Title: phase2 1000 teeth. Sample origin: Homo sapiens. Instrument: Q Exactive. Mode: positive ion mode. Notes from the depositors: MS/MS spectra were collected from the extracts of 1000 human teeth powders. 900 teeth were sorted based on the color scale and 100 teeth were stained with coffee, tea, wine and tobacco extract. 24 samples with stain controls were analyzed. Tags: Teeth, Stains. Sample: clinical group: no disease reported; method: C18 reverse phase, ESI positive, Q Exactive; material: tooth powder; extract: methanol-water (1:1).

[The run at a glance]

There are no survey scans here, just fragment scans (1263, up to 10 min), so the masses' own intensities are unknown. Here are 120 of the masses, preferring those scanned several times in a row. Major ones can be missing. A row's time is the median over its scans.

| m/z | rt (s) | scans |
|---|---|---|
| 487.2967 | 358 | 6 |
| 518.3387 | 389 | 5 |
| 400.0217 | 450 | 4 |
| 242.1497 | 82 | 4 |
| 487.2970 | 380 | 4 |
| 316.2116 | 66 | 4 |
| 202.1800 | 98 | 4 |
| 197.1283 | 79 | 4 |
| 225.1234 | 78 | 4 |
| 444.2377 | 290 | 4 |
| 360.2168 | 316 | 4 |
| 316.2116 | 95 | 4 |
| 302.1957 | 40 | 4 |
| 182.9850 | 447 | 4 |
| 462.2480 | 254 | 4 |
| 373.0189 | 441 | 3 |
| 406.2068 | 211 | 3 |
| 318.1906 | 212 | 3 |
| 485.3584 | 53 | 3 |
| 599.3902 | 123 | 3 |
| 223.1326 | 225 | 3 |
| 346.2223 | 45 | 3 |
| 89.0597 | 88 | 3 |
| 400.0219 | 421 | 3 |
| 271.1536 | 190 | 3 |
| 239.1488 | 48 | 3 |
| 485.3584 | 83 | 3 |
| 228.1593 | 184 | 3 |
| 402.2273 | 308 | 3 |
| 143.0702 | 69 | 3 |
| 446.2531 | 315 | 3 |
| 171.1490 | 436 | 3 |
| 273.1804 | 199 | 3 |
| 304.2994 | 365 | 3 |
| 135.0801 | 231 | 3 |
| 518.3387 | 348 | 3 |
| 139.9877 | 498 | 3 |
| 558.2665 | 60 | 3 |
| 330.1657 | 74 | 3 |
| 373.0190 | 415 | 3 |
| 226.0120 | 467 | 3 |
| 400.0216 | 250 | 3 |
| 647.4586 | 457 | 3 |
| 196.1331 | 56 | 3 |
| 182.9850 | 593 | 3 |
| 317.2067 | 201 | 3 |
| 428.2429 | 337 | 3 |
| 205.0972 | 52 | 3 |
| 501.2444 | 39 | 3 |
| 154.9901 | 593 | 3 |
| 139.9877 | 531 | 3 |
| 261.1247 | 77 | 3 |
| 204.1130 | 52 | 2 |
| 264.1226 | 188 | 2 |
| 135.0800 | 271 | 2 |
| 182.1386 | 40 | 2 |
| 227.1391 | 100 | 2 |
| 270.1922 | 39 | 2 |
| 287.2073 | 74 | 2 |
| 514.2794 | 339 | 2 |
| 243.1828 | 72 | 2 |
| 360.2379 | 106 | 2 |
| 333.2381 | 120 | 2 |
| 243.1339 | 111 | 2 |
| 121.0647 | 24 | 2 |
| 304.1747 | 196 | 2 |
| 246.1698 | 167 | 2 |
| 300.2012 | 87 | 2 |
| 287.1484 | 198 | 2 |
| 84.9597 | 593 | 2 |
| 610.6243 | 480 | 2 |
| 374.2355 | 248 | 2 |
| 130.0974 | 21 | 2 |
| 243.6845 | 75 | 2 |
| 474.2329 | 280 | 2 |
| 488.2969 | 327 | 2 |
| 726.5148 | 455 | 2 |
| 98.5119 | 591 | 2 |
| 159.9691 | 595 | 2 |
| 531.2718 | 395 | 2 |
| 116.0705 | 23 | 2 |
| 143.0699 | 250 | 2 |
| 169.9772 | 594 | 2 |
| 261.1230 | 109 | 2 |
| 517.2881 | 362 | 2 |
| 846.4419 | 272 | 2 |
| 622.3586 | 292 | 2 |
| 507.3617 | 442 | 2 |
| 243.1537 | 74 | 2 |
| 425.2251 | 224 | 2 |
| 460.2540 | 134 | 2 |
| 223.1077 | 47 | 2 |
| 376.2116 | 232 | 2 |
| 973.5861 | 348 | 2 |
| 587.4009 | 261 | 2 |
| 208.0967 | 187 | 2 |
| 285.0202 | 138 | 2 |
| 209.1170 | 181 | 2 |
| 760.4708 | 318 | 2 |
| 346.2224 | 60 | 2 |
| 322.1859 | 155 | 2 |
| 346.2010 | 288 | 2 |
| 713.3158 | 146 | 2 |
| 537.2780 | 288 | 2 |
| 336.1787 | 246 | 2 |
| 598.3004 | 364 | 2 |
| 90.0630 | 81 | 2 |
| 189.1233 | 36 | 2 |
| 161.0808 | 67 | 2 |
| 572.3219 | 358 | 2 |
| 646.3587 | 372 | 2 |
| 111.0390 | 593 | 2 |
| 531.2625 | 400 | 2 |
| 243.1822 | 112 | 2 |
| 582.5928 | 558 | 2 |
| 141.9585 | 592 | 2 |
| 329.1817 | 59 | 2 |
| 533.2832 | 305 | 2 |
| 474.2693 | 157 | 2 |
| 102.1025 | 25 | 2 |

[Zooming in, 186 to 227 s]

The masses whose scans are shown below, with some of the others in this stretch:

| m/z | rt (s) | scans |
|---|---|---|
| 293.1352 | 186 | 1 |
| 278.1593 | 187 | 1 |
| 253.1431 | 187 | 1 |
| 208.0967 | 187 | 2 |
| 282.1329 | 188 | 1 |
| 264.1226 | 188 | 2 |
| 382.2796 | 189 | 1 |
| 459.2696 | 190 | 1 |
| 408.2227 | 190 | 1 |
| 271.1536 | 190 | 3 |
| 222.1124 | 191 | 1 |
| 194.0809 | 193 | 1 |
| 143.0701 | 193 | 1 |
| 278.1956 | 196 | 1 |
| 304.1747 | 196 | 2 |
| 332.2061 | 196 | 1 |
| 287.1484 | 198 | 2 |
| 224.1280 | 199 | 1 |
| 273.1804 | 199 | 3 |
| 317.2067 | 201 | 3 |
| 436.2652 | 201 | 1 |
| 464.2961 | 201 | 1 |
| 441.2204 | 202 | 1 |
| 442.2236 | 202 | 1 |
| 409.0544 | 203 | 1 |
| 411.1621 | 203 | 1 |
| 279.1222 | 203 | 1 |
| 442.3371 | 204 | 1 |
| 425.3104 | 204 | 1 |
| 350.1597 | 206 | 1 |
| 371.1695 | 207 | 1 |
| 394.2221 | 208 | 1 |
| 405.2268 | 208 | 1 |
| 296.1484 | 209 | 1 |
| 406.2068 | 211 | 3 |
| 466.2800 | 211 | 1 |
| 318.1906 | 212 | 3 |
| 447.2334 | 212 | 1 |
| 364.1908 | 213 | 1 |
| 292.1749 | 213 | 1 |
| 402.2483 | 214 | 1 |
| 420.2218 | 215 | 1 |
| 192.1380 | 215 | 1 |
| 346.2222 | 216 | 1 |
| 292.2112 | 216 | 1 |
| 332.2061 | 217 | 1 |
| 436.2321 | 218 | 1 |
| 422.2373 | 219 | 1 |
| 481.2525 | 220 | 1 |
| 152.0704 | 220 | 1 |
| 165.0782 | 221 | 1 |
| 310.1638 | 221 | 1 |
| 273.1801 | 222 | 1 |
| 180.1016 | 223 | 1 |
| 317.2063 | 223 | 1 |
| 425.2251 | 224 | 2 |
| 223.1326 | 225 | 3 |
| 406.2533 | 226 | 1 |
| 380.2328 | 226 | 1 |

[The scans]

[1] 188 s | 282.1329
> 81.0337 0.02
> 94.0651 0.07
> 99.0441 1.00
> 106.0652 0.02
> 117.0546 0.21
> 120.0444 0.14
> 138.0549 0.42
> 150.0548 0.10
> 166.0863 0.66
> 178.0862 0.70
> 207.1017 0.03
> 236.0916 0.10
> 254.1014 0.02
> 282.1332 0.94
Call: Ion C14H20NO5+, likely [M+H]+ of C14H19NO5; structure open. Confidence 0.88. Class: Benzene and substituted derivatives.
Assigned peaks: m/z 94.0651 C6H8N+; m/z 99.0441 C5H7O2+; m/z 117.0546 C5H9O3+; m/z 120.0444 C7H6NO+; m/z 138.0549 C7H8NO2+; m/z 150.0548 C8H8NO2+; m/z 166.0863 C9H12NO2+; m/z 178.0862 C10H12NO2+; m/z 236.0916 C12H14NO4+ (C2H6O lost); m/z 282.1332 C14H20NO5+ (precursor)

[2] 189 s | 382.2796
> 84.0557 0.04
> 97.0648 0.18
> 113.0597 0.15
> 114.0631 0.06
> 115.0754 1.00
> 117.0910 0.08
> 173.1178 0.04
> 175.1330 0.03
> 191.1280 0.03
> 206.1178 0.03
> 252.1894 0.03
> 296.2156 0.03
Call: Ion C18H40NO7+, likely [M+NH4]+ of C18H36O7; structure open. Confidence 0.96. Class: Organooxygen compounds.
Assigned peaks: m/z 97.0648 C6H9O+; m/z 113.0597 C6H9O2+; m/z 115.0754 C6H11O2+; m/z 117.0910 C6H13O2+
Chance of each structure for C18H36O7 [M+NH4]+: 0.07 CC(O)COC(C)COC(C)COC(C)COC(C)COCC1CO1 (in silico); 0.04 CC(O)COC(C)COCC(C)OCC(C)OCC1COC(C)(C)O1; 0.03 CC(=O)COCC(C)OCC(C)OCC(C)OCC(C)OCC(C)O (in silico); 0.86 not listed

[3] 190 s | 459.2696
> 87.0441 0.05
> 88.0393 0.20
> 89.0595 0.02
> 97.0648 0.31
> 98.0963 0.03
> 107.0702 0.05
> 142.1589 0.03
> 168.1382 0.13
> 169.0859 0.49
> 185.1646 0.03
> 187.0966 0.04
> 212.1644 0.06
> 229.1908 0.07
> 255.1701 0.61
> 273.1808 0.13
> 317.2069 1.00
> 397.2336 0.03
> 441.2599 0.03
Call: Ion C22H39N2O8+, likely [M+H]+ of C22H38N2O8; structure open. Confidence 0.95.
Assigned peaks: m/z 87.0441 C4H7O2+; m/z 88.0393 C3H6NO2+; m/z 97.0648 C6H9O+; m/z 107.0702 C4H11O3+; m/z 168.1382 C10H18NO+; m/z 169.0859 C9H13O3+; m/z 187.0966 C9H15O4+; m/z 212.1644 C12H22NO2+; m/z 229.1908 C12H25N2O2+; m/z 255.1701 C13H23N2O3+; m/z 273.1808 C13H25N2O4+; m/z 317.2069 C15H29N2O5+

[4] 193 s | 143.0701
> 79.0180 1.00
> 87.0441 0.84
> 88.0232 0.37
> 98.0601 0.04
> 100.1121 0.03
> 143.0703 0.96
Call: Ion C7H11O3+, likely [M+H]+ of C7H10O3; structure open. Confidence 0.71.
Assigned peaks: m/z 79.0180 C5H3O+; m/z 87.0441 C4H7O2+ (C3H4O lost); m/z 143.0703 C7H11O3+ (precursor)
Chance of each structure for C7H10O3 [M+H]+: 0.13 Glycidyl methacrylate, C=C(C)C(=O)OCC1CO1; 0.13 C#CCOC(=O)CC(C)O (in silico); 0.74 not listed

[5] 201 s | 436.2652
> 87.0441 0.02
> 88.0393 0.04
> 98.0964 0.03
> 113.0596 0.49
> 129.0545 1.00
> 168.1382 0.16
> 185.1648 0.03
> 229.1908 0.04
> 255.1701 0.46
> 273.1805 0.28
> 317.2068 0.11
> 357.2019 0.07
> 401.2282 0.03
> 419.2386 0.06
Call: Ion C19H38N3O8+, likely [M+NH4]+ of C19H34N2O8; structure open. Confidence 0.99.
Assigned peaks: m/z 88.0393 C3H6NO2+; m/z 113.0596 C6H9O2+; m/z 129.0545 C6H9O3+; m/z 168.1382 C10H18NO+; m/z 255.1701 C13H23N2O3+; m/z 273.1805 C13H25N2O4+; m/z 317.2068 C15H29N2O5+; m/z 357.2019 C17H29N2O6+; m/z 419.2386 C19H35N2O8+ (NH3 lost)

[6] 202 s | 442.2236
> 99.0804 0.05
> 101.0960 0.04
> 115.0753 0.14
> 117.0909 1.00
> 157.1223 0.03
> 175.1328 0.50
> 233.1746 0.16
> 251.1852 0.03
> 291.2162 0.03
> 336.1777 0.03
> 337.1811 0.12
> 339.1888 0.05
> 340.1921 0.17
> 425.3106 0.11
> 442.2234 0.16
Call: Ion C19H34N2NaO8+, likely [M+Na]+ of C19H34N2O8; structure open. What was isolated is the M+1 isotope of that ion. Confidence 0.89.

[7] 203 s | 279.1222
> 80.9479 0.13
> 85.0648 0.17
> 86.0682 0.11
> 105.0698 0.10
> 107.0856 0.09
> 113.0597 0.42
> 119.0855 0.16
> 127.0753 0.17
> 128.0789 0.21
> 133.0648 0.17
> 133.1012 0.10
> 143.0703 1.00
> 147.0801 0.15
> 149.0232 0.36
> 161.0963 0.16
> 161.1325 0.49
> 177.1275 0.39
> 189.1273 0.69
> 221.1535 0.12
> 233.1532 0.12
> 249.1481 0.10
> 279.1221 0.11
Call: The ion is C15H19O5+. Confidence 0.99.
Assigned peaks: m/z 85.0648 C5H9O+; m/z 105.0698 C8H9+; m/z 107.0856 C8H11+; m/z 113.0597 C6H9O2+; m/z 119.0855 C9H11+; m/z 127.0753 C7H11O2+; m/z 133.0648 C9H9O+; m/z 133.1012 C10H13+; m/z 143.0703 C7H11O3+; m/z 147.0801 C10H11O+; m/z 149.0232 C8H5O3+; m/z 161.0963 C11H13O+; m/z 161.1325 C12H17+; m/z 177.1275 C12H17O+; m/z 189.1273 C13H17O+ (C2H2O4 lost); m/z 279.1221 C15H19O5+ (precursor)

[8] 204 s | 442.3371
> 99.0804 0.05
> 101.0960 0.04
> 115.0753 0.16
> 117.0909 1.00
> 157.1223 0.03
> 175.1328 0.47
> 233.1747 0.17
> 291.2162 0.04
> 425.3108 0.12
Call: [M+NH4]+ of C21H44O8, probably PPG (7), CC(O)COC(C)COC(C)COC(C)COC(C)COC(C)COC(C)CO. Confidence 0.76.
Assigned peaks: m/z 99.0804 C6H11O+; m/z 101.0960 C6H13O+; m/z 115.0753 C6H11O2+; m/z 117.0909 C6H13O2+; m/z 175.1328 C9H19O3+; m/z 233.1747 C12H25O4+; m/z 425.3108 C21H45O8+ (NH3 lost)
Chance of each structure for C21H44O8 [M+NH4]+: 0.76 PPG (7), CC(O)COC(C)COC(C)COC(C)COC(C)COC(C)COC(C)CO; 0.04 CC(O)COCC(C)OCC(C)OCC(C)OCC(C)OCC(C)OCC(C)O; 0.20 not listed

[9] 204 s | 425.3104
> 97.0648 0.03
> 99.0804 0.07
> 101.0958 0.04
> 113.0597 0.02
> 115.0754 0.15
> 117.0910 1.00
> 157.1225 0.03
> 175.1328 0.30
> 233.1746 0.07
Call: Comes out with scan 8, and together they fit one molecule, C21H44O8, as [M+NH4]+ there and [M+H]+ here. [M+H]+ of C21H44O8; best candidate, uncertain: PPG (7), CC(O)COC(C)COC(C)COC(C)COC(C)COC(C)COC(C)CO. Confidence 0.69. Class: Organooxygen compounds.
Assigned peaks: m/z 99.0804 C6H11O+; m/z 101.0958 C6H13O+; m/z 115.0754 C6H11O2+; m/z 117.0910 C6H13O2+; m/z 175.1328 C9H19O3+; m/z 233.1746 C12H25O4+
Chance of each structure for C21H44O8 [M+H]+: 0.69 PPG (7), CC(O)COC(C)COC(C)COC(C)COC(C)COC(C)COC(C)CO; 0.07 CC(O)COCC(C)OCC(C)OCC(C)OCC(C)OCC(C)OCC(C)O; 0.06 OCCCOCCCOCCCOCCCOCCCOCCCOCCCO; 0.18 not listed

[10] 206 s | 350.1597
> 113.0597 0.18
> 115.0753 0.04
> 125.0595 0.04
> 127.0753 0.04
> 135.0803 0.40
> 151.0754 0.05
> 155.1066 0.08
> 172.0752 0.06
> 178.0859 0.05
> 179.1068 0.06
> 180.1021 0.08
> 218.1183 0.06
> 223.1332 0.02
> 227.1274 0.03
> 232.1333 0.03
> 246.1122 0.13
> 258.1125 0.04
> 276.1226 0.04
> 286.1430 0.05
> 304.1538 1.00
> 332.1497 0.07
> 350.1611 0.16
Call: Ion C18H24NO6+, likely [M+H]+ of C18H23NO6; structure open. Confidence 0.92.
Assigned peaks: m/z 113.0597 C6H9O2+; m/z 115.0753 C6H11O2+; m/z 125.0595 C7H9O2+; m/z 135.0803 C9H11O+; m/z 151.0754 C9H11O2+; m/z 155.1066 C9H15O2+; m/z 172.0752 C11H10NO+; m/z 178.0859 C10H12NO2+; m/z 179.1068 C11H15O2+; m/z 180.1021 C10H14NO2+; m/z 218.1183 C13H16NO2+; m/z 246.1122 C14H16NO3+; m/z 276.1226 C15H18NO4+ (C3H6O2 lost); m/z 286.1430 C17H20NO3+ (CH2O2 + H2O lost); m/z 304.1538 C17H22NO4+ (CH2O2 lost); m/z 332.1497 C18H22NO5+ (H2O lost); m/z 350.1611 C18H24NO6+ (precursor)

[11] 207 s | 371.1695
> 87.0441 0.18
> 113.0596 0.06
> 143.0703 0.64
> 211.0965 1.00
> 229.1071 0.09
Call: Ion formula probably C18H27O8+. Confidence 0.73.
Assigned peaks: m/z 87.0441 C4H7O2+; m/z 113.0596 C6H9O2+; m/z 143.0703 C7H11O3+; m/z 211.0965 C11H15O4+; m/z 229.1071 C11H17O5+

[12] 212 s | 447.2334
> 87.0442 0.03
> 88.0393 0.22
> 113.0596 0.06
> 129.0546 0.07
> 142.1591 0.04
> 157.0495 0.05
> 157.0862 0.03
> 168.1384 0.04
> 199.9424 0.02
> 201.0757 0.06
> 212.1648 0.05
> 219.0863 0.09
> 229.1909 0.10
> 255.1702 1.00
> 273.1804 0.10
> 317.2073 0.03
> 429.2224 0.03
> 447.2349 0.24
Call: The ion is C20H35N2O9+. Another ion of the same compound would help confirm this. Confidence 0.90.
Assigned peaks: m/z 88.0393 C3H6NO2+; m/z 113.0596 C6H9O2+; m/z 129.0546 C6H9O3+; m/z 142.1591 C9H20N+; m/z 157.0495 C7H9O4+; m/z 168.1384 C10H18NO+; m/z 201.0757 C9H13O5+; m/z 212.1648 C12H22NO2+; m/z 219.0863 C9H15O6+; m/z 229.1909 C12H25N2O2+; m/z 255.1702 C13H23N2O3+; m/z 273.1804 C13H25N2O4+; m/z 447.2349 C20H35N2O9+ (precursor)

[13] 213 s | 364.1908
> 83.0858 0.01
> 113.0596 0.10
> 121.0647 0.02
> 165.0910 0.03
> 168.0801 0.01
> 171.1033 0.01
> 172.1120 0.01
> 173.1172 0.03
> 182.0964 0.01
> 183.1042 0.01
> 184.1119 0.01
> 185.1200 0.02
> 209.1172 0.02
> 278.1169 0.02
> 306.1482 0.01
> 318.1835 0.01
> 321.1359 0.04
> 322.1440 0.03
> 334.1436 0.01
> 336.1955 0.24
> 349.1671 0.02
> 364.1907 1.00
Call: The ion is C23H26NO3+. Confidence 0.97.
Assigned peaks: m/z 113.0596 C6H9O2+; m/z 121.0647 C8H9O+; m/z 165.0910 C10H13O2+; m/z 173.1172 C9H17O3+; m/z 209.1172 C12H17O3+; m/z 278.1169 C18H16NO2+ (C5H10O lost); m/z 321.1359 C20H19NO3+•; m/z 322.1440 C20H20NO3+ (C3H6 lost); m/z 334.1436 C21H20NO3+ (C2H6 lost); m/z 336.1955 C22H26NO2+ (CO lost); m/z 364.1907 C23H26NO3+ (precursor)

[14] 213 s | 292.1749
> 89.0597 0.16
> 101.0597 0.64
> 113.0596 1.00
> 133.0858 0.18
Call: Ion formula probably C13H26NO6+. Confidence 0.76.
Assigned peaks: m/z 89.0597 C4H9O2+; m/z 101.0597 C5H9O2+; m/z 113.0596 C6H9O2+; m/z 133.0858 C6H13O3+

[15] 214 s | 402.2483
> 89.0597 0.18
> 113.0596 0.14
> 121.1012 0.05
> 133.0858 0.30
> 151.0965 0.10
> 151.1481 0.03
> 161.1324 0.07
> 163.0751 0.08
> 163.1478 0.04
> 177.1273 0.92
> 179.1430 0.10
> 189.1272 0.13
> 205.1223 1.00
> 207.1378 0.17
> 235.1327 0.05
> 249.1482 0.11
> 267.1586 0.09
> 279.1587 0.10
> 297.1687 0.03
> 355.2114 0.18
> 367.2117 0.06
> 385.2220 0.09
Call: Ion formula probably C20H36NO7+. Confidence 0.65.
Assigned peaks: m/z 89.0597 C4H9O2+; m/z 113.0596 C6H9O2+; m/z 121.1012 C9H13+; m/z 133.0858 C6H13O3+; m/z 151.0965 C6H15O4+; m/z 161.1324 C12H17+; m/z 163.0751 C10H11O2+; m/z 177.1273 C12H17O+; m/z 179.1430 C12H19O+; m/z 189.1272 C13H17O+; m/z 205.1223 C13H17O2+; m/z 207.1378 C13H19O2+; m/z 267.1586 C15H23O4+; m/z 355.2114 C19H31O6+ (CH5NO lost); m/z 367.2117 C20H31O6+ (H2O + NH3 lost); m/z 385.2220 C20H33O7+ (NH3 lost)

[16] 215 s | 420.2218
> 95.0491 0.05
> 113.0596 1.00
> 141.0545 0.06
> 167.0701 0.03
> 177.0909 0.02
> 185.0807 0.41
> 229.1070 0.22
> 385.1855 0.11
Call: Ion C19H34NO9+, likely [M+NH4]+ of C19H30O9; structure open. Confidence 0.97.
Assigned peaks: m/z 95.0491 C6H7O+; m/z 113.0596 C6H9O2+; m/z 141.0545 C7H9O3+; m/z 185.0807 C9H13O4+; m/z 229.1070 C11H17O5+; m/z 385.1855 C19H29O8+ (H2O + NH3 lost)

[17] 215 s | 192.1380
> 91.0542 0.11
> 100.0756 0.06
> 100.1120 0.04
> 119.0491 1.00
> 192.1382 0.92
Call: The ion is C12H18NO+. Confidence 1.00. Class: Benzene and substituted derivatives.
Assigned peaks: m/z 91.0542 C7H7+; m/z 100.0756 C5H10NO+ (C7H8 lost); m/z 100.1120 C6H14N+ (C6H4O lost); m/z 119.0491 C8H7O+ (C4H11N lost); m/z 192.1382 C12H18NO+ (precursor)

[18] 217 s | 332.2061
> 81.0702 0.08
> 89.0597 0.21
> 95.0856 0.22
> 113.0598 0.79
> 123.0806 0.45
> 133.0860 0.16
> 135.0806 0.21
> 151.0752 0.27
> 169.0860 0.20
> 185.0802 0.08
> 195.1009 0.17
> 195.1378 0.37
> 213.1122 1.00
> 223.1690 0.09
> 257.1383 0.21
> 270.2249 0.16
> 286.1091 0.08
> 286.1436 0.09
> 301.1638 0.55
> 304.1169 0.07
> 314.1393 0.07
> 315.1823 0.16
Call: Level 4: C16H30NO6+.
Assigned peaks: m/z 81.0702 C6H9+; m/z 89.0597 C4H9O2+; m/z 95.0856 C7H11+; m/z 113.0598 C6H9O2+; m/z 123.0806 C8H11O+; m/z 133.0860 C6H13O3+; m/z 135.0806 C9H11O+; m/z 151.0752 C9H11O2+; m/z 169.0860 C9H13O3+; m/z 185.0802 C9H13O4+; m/z 195.1378 C12H19O2+; m/z 213.1122 C11H17O4+; m/z 223.1690 C14H23O2+; m/z 257.1383 C13H21O5+ (C3H9NO lost); m/z 301.1638 C15H25O6+ (CH5N lost)

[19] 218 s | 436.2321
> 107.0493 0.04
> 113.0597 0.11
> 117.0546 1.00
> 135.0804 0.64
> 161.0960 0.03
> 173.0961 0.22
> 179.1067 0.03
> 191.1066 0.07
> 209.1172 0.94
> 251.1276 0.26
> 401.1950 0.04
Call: Ion C23H34NO7+, likely [M+NH4]+ of C23H30O7; structure open. Confidence 0.99. Class: Benzene and substituted derivatives.
Assigned peaks: m/z 113.0597 C6H9O2+; m/z 117.0546 C5H9O3+; m/z 135.0804 C9H11O+; m/z 173.0961 C12H13O+; m/z 191.1066 C12H15O2+; m/z 209.1172 C12H17O3+; m/z 251.1276 C14H19O4+
Chance of each structure for C23H30O7 [M+NH4]+: 0.20 CC(=O)OCC(O)COc1ccc(C(C)(C)c2ccc(OCC(O)CO)cc2)cc1 (in silico); 0.04 CC(=O)OC(CO)COc1ccc(C(C)(C)c2ccc(OCC(O)CO)cc2)cc1 (in silico); 0.76 not listed

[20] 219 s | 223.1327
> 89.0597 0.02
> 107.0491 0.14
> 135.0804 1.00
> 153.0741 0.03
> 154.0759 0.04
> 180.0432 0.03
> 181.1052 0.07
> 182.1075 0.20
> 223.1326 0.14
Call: The ion is C13H19O3+. Possibly formed in the source. Confidence 0.95.
Assigned peaks: m/z 107.0491 C7H7O+; m/z 135.0804 C9H11O+ (C4H8O2 lost); m/z 223.1326 C13H19O3+ (precursor)

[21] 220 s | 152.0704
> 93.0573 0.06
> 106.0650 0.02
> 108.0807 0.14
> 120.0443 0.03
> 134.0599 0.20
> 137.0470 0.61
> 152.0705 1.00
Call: The ion is C8H10NO2+. Confidence 1.00. Class: Benzene and substituted derivatives. Possibly formed in the source.
Assigned peaks: m/z 93.0573 C6H7N+•; m/z 108.0807 C7H10N+ (CO2 lost); m/z 120.0443 C7H6NO+ (CH4O lost); m/z 134.0599 C8H8NO+ (H2O lost); m/z 137.0470 C7H7NO2+•; m/z 152.0705 C8H10NO2+ (precursor)

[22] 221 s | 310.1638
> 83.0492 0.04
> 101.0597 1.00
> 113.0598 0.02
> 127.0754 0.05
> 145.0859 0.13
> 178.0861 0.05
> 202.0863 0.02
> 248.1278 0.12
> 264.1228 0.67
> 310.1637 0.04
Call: The ion is C16H24NO5+. Confidence 0.97.
Assigned peaks: m/z 101.0597 C5H9O2+; m/z 127.0754 C7H11O2+; m/z 145.0859 C7H13O3+; m/z 178.0861 C10H12NO2+; m/z 248.1278 C14H18NO3+ (C2H6O2 lost); m/z 264.1228 C14H18NO4+ (C2H6O lost); m/z 310.1637 C16H24NO5+ (precursor)

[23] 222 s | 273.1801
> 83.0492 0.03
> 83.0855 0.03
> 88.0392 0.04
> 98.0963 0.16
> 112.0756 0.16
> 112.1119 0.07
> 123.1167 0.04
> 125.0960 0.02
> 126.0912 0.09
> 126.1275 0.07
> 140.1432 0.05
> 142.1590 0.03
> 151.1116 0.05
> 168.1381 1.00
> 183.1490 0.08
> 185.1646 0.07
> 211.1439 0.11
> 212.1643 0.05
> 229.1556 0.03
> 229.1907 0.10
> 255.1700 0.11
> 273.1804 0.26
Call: Ion C13H25N2O4+, likely [M+H]+ of C13H24N2O4; structure open. Confidence 0.98.
Assigned peaks: m/z 98.0963 C6H12N+; m/z 112.0756 C6H10NO+; m/z 112.1119 C7H14N+; m/z 126.0912 C7H12NO+; m/z 126.1275 C8H16N+; m/z 140.1432 C9H18N+; m/z 151.1116 C10H15O+; m/z 168.1381 C10H18NO+; m/z 183.1490 C10H19N2O+ (C3H6O3 lost); m/z 185.1646 C10H21N2O+ (C3H4O3 lost); m/z 211.1439 C11H19N2O2+ (C2H6O2 lost); m/z 212.1643 C12H22NO2+ (CH3NO2 lost); m/z 229.1907 C12H25N2O2+ (CO2 lost); m/z 255.1700 C13H23N2O3+ (H2O lost); m/z 273.1804 C13H25N2O4+ (precursor)

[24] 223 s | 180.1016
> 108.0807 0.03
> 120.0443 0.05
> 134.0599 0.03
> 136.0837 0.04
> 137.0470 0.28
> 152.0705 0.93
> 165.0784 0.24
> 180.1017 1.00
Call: The ion is C10H14NO2+. Confidence 1.00. Class: Benzene and substituted derivatives.
Assigned peaks: m/z 120.0443 C7H6NO+ (C3H8O lost); m/z 137.0470 C7H7NO2+•; m/z 152.0705 C8H10NO2+ (C2H4 lost); m/z 165.0784 C9H11NO2+•; m/z 180.1017 C10H14NO2+ (precursor)

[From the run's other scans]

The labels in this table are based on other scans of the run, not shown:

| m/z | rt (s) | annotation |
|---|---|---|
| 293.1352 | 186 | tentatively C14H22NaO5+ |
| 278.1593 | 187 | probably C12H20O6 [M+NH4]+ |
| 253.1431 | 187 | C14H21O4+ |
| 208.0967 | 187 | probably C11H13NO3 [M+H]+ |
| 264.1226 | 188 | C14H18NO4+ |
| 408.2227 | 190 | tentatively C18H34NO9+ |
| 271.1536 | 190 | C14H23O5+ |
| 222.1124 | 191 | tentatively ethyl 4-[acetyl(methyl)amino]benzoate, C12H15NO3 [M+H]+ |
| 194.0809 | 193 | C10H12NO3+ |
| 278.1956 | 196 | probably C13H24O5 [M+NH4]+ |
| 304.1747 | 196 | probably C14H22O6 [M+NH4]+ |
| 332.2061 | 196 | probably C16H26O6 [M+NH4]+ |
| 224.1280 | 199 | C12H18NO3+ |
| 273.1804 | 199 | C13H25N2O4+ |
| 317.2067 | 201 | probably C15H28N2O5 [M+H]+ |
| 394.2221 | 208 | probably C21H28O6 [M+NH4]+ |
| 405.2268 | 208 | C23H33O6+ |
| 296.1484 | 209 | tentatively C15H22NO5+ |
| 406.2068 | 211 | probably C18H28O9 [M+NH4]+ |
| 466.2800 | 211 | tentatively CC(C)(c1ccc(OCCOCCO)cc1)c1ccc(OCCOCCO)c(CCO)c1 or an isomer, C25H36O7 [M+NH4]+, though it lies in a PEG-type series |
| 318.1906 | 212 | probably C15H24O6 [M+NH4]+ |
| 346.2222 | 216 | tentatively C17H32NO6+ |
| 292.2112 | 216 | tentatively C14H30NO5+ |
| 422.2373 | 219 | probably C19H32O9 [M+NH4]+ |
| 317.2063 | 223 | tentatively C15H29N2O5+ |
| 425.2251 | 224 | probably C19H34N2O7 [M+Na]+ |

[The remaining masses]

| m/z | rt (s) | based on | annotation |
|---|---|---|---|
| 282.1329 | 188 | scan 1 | probably C14H19NO5 [M+H]+ |
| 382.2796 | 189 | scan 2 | probably C18H36O7 [M+NH4]+ |
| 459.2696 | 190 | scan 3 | probably C22H38N2O8 [M+H]+ |
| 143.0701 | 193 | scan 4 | probably C7H10O3 [M+H]+ |
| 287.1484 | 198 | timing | probably [M+H]+ of the molecule that gives 304.1747 (C14H22O6) |
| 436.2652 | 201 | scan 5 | probably C19H34N2O8 [M+NH4]+ |
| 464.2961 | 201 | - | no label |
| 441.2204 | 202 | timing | probably [M+Na]+ of the molecule that gives 436.2652 (C19H34N2O8) |
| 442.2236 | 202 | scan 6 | perhaps an isotope peak of C19H34N2NaO8+ |
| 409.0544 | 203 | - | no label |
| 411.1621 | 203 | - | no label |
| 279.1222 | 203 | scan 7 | C15H19O5+ |
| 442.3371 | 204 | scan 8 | likely PPG (7), C21H44O8 [M+NH4]+, usually a lab contaminant |
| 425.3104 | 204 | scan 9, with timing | probably [M+H]+ of the molecule that gives 442.3371 (likely PPG (7)), usually a lab contaminant |
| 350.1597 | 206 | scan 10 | probably C18H23NO6 [M+H]+ |
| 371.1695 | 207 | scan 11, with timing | probably [M+H-H2O]+ of the molecule that gives 406.2068 (C18H28O9) |
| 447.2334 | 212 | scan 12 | probably C20H35N2O9+ |
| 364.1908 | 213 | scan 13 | C23H26NO3+ |
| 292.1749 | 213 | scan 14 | tentatively C13H26NO6+ |
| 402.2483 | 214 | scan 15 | tentatively C20H36NO7+ |
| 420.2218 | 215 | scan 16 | probably C19H30O9 [M+NH4]+ |
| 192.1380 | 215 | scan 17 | C12H18NO+ |
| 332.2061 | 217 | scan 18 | C16H30NO6+ |
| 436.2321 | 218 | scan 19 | probably C23H30O7 [M+NH4]+ |
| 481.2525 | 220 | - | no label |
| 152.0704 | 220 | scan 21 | C8H10NO2+ |
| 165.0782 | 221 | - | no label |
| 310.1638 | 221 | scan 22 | C16H24NO5+ |
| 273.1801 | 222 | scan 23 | probably C13H24N2O4 [M+H]+ |
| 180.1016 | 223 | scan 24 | C10H14NO2+ |
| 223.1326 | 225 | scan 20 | probably C13H19O3+ |
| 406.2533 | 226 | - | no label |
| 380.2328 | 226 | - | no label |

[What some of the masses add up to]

- At 196 s, 2 masses probably come from one molecule, C14H22O6: 304.1747 [M+NH4]+ and 287.1484 [M+H]+.
- At 201 s, 2 masses probably come from one molecule, C19H34N2O8: 436.2652 [M+NH4]+ and 441.2204 [M+Na]+.
- At 204 s, 2 masses probably come from one molecule, likely PPG (7) (C21H44O8), usually a lab contaminant: 442.3371 [M+NH4]+ and 425.3104 [M+H]+.
- At 211 s, 2 masses probably come from one molecule, C18H28O9: 406.2068 [M+NH4]+ and 371.1695 [M+H-H2O]+.